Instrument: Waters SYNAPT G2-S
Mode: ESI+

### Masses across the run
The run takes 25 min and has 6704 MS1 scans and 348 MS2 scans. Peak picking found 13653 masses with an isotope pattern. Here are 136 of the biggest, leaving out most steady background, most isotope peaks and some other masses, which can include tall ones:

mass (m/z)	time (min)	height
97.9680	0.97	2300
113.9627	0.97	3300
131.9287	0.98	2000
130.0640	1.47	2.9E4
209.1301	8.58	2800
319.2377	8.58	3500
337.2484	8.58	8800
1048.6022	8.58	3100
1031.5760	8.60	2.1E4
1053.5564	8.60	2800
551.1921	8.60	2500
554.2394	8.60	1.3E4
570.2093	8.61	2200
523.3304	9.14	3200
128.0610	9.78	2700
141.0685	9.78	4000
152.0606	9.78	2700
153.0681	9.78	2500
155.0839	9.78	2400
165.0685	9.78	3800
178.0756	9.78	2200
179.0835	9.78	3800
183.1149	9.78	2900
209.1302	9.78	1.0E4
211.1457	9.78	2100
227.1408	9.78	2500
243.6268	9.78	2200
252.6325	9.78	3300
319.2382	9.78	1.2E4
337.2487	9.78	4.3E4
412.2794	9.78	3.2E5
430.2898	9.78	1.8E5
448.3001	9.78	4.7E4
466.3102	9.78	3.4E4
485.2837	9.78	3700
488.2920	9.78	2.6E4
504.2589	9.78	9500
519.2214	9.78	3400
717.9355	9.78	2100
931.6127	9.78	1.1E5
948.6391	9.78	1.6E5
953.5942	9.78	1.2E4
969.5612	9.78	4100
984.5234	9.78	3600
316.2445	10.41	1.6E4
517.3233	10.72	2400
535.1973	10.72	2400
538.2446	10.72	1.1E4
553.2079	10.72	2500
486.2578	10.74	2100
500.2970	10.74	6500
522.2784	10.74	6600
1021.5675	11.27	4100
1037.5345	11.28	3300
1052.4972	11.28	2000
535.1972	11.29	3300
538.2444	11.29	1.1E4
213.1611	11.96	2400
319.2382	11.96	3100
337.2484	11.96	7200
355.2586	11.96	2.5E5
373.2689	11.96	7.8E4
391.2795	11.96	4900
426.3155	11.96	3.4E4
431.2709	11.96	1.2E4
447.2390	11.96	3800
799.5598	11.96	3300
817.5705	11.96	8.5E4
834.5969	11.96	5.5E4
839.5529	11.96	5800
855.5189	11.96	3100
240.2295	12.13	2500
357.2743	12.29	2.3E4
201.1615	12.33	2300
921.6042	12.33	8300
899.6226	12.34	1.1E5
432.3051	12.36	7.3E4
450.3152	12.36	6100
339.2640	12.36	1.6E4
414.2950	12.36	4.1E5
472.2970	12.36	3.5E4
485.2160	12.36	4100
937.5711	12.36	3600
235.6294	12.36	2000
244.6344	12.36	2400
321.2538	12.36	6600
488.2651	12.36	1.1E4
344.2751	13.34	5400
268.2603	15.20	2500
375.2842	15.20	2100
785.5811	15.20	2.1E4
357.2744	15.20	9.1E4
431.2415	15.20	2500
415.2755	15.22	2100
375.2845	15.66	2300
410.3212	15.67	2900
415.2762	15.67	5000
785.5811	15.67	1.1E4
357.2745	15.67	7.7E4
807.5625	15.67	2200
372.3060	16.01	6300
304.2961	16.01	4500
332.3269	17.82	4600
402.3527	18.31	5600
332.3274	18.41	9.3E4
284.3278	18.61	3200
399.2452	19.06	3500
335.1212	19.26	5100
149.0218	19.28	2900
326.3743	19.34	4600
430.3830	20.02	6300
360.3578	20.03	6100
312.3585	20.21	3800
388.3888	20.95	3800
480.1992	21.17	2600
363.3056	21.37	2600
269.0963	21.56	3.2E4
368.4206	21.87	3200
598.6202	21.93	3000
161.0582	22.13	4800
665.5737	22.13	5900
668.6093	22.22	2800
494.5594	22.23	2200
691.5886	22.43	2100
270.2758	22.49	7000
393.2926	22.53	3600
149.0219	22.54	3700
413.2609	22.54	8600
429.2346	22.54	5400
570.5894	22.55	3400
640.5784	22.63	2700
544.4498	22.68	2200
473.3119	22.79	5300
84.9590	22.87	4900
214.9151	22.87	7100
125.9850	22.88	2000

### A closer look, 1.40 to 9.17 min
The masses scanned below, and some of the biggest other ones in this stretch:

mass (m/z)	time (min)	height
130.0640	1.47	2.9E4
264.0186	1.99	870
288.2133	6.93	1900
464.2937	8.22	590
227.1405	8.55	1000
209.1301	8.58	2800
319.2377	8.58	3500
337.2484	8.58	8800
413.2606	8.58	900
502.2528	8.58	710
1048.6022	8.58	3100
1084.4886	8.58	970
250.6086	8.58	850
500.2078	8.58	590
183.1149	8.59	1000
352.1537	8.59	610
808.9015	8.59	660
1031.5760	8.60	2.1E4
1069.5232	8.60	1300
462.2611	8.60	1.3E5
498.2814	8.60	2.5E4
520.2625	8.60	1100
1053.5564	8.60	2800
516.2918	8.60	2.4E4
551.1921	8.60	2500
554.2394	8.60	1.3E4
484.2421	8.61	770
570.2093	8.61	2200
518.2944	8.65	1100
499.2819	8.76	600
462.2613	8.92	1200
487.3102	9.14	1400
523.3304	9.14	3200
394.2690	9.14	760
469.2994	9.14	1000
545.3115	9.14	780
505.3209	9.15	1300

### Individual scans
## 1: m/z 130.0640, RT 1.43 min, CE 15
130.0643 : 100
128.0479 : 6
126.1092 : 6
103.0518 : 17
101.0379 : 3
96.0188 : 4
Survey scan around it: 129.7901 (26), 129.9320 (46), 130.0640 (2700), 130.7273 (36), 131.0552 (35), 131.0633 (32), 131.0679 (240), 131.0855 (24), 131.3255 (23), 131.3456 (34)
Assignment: Ion formula C9H8N+; adduct and structure open.

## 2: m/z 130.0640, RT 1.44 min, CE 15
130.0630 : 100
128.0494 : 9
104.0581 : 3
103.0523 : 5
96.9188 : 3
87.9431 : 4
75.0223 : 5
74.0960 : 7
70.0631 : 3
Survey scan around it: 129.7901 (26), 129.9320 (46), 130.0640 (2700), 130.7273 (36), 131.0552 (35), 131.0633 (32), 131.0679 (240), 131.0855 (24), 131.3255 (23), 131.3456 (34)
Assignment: Best ion formula, uncertain: C9H8N+.

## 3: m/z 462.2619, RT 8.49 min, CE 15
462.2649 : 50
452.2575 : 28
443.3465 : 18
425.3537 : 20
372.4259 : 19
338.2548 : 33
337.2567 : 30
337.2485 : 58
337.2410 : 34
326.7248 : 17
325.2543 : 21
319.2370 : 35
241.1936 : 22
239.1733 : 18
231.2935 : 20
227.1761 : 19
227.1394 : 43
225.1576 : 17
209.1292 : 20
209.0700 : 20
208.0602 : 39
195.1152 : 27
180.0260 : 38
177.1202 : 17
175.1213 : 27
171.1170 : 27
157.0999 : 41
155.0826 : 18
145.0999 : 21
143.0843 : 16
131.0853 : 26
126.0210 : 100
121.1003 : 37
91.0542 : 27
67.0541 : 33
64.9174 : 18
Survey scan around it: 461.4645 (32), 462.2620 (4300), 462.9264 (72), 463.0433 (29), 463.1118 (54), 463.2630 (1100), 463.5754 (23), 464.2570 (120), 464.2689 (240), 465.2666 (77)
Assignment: Formula candidates: C22H41NO7P+ 0.27.

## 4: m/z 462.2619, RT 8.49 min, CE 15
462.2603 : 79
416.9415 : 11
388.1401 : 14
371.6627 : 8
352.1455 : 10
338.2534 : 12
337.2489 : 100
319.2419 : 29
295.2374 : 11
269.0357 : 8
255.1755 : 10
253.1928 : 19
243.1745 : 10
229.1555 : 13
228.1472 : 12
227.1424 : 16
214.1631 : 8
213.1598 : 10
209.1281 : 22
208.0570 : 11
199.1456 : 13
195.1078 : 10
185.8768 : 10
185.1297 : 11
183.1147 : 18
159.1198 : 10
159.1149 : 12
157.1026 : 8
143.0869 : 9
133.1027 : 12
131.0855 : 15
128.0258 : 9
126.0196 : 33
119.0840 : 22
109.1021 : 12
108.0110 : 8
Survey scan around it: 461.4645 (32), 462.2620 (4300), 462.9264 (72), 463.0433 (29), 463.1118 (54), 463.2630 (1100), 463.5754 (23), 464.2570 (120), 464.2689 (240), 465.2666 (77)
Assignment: Formula candidates: C22H41NO7P+ 0.30. Small ions: 109.1021 C8H13+.

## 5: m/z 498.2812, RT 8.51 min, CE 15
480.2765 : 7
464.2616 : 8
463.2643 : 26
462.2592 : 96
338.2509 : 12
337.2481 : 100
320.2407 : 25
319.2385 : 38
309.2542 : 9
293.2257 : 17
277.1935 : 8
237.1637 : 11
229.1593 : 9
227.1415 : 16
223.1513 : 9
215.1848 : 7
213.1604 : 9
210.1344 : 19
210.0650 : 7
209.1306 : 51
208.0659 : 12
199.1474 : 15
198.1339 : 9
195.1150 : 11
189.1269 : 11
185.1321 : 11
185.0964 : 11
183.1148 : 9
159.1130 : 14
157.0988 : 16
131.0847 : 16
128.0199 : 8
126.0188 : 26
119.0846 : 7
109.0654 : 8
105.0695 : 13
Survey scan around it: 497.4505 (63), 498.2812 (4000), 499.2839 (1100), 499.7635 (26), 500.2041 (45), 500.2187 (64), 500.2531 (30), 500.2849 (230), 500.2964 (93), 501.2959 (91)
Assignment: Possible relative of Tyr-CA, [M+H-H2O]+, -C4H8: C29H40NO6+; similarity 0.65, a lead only. Formula candidates: C22H45NO9P+ 0.35. Neutral losses: 2 H2O to 462.2592.

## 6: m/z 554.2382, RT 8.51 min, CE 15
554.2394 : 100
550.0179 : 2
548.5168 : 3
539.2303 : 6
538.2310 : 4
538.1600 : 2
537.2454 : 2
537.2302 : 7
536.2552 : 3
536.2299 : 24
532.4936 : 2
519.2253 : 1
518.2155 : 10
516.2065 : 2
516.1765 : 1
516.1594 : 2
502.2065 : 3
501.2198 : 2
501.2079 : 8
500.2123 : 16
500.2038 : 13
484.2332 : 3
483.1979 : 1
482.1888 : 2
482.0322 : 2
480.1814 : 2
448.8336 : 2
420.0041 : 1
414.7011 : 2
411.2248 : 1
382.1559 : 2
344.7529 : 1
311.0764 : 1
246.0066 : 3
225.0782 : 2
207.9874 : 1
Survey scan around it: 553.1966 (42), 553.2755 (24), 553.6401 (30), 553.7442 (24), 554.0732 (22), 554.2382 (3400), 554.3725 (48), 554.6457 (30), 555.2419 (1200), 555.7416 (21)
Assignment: Neutral losses: H2O to 536.2299, 2 H2O to 518.2155, 3 H2O to 500.2038.

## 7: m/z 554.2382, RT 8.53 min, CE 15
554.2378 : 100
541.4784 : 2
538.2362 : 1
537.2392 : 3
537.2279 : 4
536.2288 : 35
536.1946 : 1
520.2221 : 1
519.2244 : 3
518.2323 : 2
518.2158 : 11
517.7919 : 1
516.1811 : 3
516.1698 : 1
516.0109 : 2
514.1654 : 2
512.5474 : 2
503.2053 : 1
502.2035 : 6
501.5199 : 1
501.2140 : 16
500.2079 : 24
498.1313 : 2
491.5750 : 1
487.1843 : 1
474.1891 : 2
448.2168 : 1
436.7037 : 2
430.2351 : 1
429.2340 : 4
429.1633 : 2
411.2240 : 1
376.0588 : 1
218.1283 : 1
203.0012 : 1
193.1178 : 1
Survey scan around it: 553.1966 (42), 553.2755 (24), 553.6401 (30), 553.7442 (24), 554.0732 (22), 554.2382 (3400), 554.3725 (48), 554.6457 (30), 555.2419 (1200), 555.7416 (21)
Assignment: Formula candidates: C30H36NO9+ 0.75; C28H37NNaO9+ 0.22. The first would be C30H35NO9 as [M+H]+. Assuming C30H36NO9+: assigned ions: 536.2288 C30H34NO8+, 518.2158 C30H32NO7+, 502.2035 C26H32NO9+, 501.2140 C27H33O9+, 500.2079 C30H30NO6+, 474.1891 C28H28NO6+, 429.1633 C27H25O5+. Neutral losses: H2O to 536.2288, 2 H2O to 518.2158, 3 H2O to 500.2079.

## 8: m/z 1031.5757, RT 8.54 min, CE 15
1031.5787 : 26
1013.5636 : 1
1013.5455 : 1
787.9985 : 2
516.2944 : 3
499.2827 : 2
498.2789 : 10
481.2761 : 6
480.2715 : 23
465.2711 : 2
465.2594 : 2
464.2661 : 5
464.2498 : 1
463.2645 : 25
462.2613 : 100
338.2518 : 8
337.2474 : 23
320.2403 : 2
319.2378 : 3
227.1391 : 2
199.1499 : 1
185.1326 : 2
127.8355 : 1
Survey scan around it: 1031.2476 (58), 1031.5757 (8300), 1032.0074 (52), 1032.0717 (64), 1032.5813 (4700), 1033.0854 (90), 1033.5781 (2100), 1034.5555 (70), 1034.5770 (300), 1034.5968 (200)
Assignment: Ion formula C52H91N2O14S2+; adduct and structure open. (p = 1.00)

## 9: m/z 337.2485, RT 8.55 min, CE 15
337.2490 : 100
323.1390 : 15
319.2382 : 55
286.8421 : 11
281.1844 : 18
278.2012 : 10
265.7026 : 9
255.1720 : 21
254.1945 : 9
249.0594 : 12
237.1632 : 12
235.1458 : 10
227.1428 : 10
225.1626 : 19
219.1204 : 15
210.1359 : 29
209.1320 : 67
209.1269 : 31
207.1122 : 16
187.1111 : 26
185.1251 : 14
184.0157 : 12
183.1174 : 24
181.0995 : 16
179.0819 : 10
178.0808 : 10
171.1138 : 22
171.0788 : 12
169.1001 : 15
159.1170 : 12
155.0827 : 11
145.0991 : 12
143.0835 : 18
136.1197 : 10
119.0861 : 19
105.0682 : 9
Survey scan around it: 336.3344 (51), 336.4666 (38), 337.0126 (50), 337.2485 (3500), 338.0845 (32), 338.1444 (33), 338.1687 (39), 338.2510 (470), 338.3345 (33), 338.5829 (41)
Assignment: Appears at about the same time as scan 8, whose fragments include this mass, so it may be a piece broken off in the ion source. Without that clue: Formula candidates: C19H33N2O3+ 0.88; C22H34NaO+ 0.10. The first would be C19H32N2O3 as [M+H]+. Assuming C19H33N2O3+: assigned ions: 319.2382 C19H31N2O2+, 281.1844 C15H25N2O3+, 237.1632 C18H21+, 235.1458 C13H19N2O2+, 227.1428 C16H19O+, 225.1626 C17H21+, 209.1320 C16H17+, 209.1269 C11H17N2O2+, 207.1122 C11H15N2O2+, 183.1174 C14H15+, 181.0995 C14H13+, 179.0819 C9H11N2O2+, 171.1138 C8H15N2O2+, 171.0788 C12H11O+, 169.1001 C13H13+, 159.1170 C12H15+, 155.0827 C7H11N2O2+, 145.0991 C11H13+, 143.0835 C11H11+, 119.0861 C9H11+, 105.0682 C8H9+. Neutral losses: H2O to 319.2382, C4H8 to 281.1844.

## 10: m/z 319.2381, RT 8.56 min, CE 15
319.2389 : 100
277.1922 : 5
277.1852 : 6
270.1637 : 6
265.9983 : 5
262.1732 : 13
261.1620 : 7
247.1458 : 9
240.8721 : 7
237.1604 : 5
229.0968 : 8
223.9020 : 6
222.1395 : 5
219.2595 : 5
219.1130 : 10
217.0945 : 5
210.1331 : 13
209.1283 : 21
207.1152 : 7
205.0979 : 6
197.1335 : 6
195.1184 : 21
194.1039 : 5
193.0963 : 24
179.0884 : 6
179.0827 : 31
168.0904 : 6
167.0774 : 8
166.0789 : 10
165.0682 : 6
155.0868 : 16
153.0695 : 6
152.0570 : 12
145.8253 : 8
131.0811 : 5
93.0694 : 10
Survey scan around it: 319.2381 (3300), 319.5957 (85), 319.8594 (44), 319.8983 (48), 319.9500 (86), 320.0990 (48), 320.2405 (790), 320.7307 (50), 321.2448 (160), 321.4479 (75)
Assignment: Neutral losses: C3H6 to 277.1922.

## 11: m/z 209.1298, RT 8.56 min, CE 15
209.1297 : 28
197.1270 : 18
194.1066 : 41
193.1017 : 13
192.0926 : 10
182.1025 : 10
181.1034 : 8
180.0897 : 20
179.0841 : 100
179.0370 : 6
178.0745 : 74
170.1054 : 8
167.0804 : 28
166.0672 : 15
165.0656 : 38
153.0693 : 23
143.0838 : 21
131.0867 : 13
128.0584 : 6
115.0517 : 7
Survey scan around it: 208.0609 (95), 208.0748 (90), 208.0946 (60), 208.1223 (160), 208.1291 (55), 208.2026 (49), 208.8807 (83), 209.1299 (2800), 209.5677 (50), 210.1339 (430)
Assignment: Formula candidates: C9H22O3P+ 0.30; C14H18Na+ 0.13.

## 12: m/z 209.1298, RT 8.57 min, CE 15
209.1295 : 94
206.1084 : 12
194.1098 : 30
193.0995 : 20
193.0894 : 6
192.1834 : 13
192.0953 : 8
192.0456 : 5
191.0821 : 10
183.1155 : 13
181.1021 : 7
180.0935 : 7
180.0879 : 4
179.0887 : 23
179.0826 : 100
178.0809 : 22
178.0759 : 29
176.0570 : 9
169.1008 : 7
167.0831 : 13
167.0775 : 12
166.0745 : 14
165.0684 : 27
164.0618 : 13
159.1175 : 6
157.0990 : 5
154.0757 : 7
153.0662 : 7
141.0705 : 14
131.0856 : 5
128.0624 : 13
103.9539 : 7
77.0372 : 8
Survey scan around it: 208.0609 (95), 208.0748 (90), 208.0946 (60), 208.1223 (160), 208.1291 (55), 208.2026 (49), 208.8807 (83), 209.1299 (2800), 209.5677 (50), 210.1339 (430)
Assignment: Best ion formula, uncertain: C16H17+. The call may need more than this one scan.

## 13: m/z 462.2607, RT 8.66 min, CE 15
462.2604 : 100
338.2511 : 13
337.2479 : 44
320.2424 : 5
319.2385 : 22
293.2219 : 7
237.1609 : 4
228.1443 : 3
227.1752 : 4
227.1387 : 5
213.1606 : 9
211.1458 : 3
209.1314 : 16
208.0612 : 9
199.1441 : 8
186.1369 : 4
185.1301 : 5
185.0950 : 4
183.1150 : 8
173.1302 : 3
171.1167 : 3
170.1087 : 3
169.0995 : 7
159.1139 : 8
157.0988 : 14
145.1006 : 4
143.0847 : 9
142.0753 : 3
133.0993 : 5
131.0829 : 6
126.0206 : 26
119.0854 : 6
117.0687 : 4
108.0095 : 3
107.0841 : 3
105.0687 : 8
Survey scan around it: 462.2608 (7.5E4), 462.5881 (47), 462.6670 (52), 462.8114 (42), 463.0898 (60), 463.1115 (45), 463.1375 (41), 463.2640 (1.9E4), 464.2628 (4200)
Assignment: Best ion formula, uncertain: C26H40NO4S+. (p = 0.64).
Fragment ions: 105.0687 = C8H9+ | 107.0841 = C8H11+ | 108.0095 = C2H6NO2S+ | 117.0687 = C9H9+ | 119.0854 = C9H11+ | 126.0206 = C2H8NO3S+ | 133.0993 = C10H13+ | 143.0847 = C11H11+ | 145.1006 = C11H13+ | 157.0988 = C12H13+ | 169.0995 = C13H13+ | 171.1167 = C13H15+ | 173.1302 = C13H17+ | 183.1150 = C14H15+ | 185.0950 = C13H13O+ | 185.1301 = C14H17+ | 209.1314 = C16H17+ | 211.1458 = C16H19+ | 213.1606 = C16H21+ | 237.1609 = C18H21+ | 293.2219 = C22H29+ | 319.2385 = C24H31+ | 337.2479 = C24H33O+ | 462.2604 = C26H40NO4S+ (precursor)

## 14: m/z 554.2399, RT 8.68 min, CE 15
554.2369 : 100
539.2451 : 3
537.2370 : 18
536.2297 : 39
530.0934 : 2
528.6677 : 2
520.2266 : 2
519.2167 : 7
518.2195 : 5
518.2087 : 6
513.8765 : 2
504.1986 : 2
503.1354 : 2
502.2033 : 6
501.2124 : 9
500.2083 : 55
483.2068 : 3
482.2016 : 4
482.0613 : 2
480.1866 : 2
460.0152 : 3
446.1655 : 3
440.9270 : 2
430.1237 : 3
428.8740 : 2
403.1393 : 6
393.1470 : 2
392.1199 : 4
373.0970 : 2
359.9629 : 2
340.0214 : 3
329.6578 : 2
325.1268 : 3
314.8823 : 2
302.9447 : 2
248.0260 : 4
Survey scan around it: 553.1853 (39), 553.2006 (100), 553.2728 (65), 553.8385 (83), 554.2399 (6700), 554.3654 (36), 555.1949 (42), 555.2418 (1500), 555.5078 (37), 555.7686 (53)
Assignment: Formula candidates: C23H41NO12P+ 0.14. Neutral losses: H2O to 536.2297, 3 H2O to 500.2083.

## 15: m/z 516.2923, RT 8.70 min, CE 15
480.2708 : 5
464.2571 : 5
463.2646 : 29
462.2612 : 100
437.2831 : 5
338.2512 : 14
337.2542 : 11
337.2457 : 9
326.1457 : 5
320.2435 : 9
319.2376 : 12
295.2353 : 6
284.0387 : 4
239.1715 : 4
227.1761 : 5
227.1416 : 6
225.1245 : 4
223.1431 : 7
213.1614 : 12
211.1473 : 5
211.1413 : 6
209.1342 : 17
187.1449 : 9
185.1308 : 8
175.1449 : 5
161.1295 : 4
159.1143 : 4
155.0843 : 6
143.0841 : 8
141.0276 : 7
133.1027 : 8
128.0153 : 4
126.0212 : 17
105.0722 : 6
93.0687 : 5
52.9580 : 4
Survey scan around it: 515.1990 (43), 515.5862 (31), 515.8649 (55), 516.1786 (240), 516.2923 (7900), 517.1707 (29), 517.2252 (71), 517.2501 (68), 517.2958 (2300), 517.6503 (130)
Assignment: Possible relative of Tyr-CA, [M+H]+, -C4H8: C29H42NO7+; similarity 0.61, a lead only. Neutral losses: 3 H2O to 462.2612. Small ions: 141.0276 C5H5N2O3+.

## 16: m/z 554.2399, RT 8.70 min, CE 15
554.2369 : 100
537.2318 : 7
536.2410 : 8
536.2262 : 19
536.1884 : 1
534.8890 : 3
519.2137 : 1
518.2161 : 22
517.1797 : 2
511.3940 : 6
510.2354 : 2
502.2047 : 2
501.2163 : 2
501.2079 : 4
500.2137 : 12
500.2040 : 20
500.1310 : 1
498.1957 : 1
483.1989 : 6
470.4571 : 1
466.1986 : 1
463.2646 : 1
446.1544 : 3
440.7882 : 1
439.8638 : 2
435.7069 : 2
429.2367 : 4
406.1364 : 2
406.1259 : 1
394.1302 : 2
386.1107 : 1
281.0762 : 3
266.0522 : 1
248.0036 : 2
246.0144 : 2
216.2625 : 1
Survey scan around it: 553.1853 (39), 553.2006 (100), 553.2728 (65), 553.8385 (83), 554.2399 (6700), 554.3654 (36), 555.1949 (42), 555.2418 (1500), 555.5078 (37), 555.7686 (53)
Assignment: Neutral losses: H2O to 536.2262, 2 H2O to 518.2161, 3 H2O to 500.2040.

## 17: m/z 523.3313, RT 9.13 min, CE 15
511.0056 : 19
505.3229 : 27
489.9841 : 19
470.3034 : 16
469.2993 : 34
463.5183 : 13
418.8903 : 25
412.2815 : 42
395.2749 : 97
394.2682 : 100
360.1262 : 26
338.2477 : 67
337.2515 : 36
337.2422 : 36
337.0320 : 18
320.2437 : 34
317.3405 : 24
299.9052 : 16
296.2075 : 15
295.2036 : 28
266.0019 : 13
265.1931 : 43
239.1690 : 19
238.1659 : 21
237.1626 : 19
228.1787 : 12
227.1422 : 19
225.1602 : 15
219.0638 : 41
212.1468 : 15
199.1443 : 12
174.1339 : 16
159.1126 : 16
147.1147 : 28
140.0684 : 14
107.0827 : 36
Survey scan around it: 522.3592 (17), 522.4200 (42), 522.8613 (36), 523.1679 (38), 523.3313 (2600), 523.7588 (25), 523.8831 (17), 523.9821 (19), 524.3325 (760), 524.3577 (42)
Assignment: Neutral losses: H2O to 505.3229, 3 H2O to 469.2993.

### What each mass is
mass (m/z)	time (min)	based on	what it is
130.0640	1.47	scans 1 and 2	probably C9H8N+
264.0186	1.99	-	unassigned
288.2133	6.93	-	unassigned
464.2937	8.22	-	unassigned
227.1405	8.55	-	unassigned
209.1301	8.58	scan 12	tentatively C16H17+
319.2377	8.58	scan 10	unassigned
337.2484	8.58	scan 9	unassigned
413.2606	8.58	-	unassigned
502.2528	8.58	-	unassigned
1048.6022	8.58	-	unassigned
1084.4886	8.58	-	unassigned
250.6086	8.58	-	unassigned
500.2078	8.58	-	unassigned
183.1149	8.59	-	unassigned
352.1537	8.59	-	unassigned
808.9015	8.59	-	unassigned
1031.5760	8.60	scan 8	C52H91N2O14S2+
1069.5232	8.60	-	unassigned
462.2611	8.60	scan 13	tentatively C26H40NO4S+
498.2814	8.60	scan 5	unassigned
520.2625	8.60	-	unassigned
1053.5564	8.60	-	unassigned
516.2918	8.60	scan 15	unassigned
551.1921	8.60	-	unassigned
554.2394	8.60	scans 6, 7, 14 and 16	unassigned
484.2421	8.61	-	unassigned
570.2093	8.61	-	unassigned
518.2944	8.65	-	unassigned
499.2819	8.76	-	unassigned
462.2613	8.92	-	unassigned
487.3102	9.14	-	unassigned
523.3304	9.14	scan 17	unassigned
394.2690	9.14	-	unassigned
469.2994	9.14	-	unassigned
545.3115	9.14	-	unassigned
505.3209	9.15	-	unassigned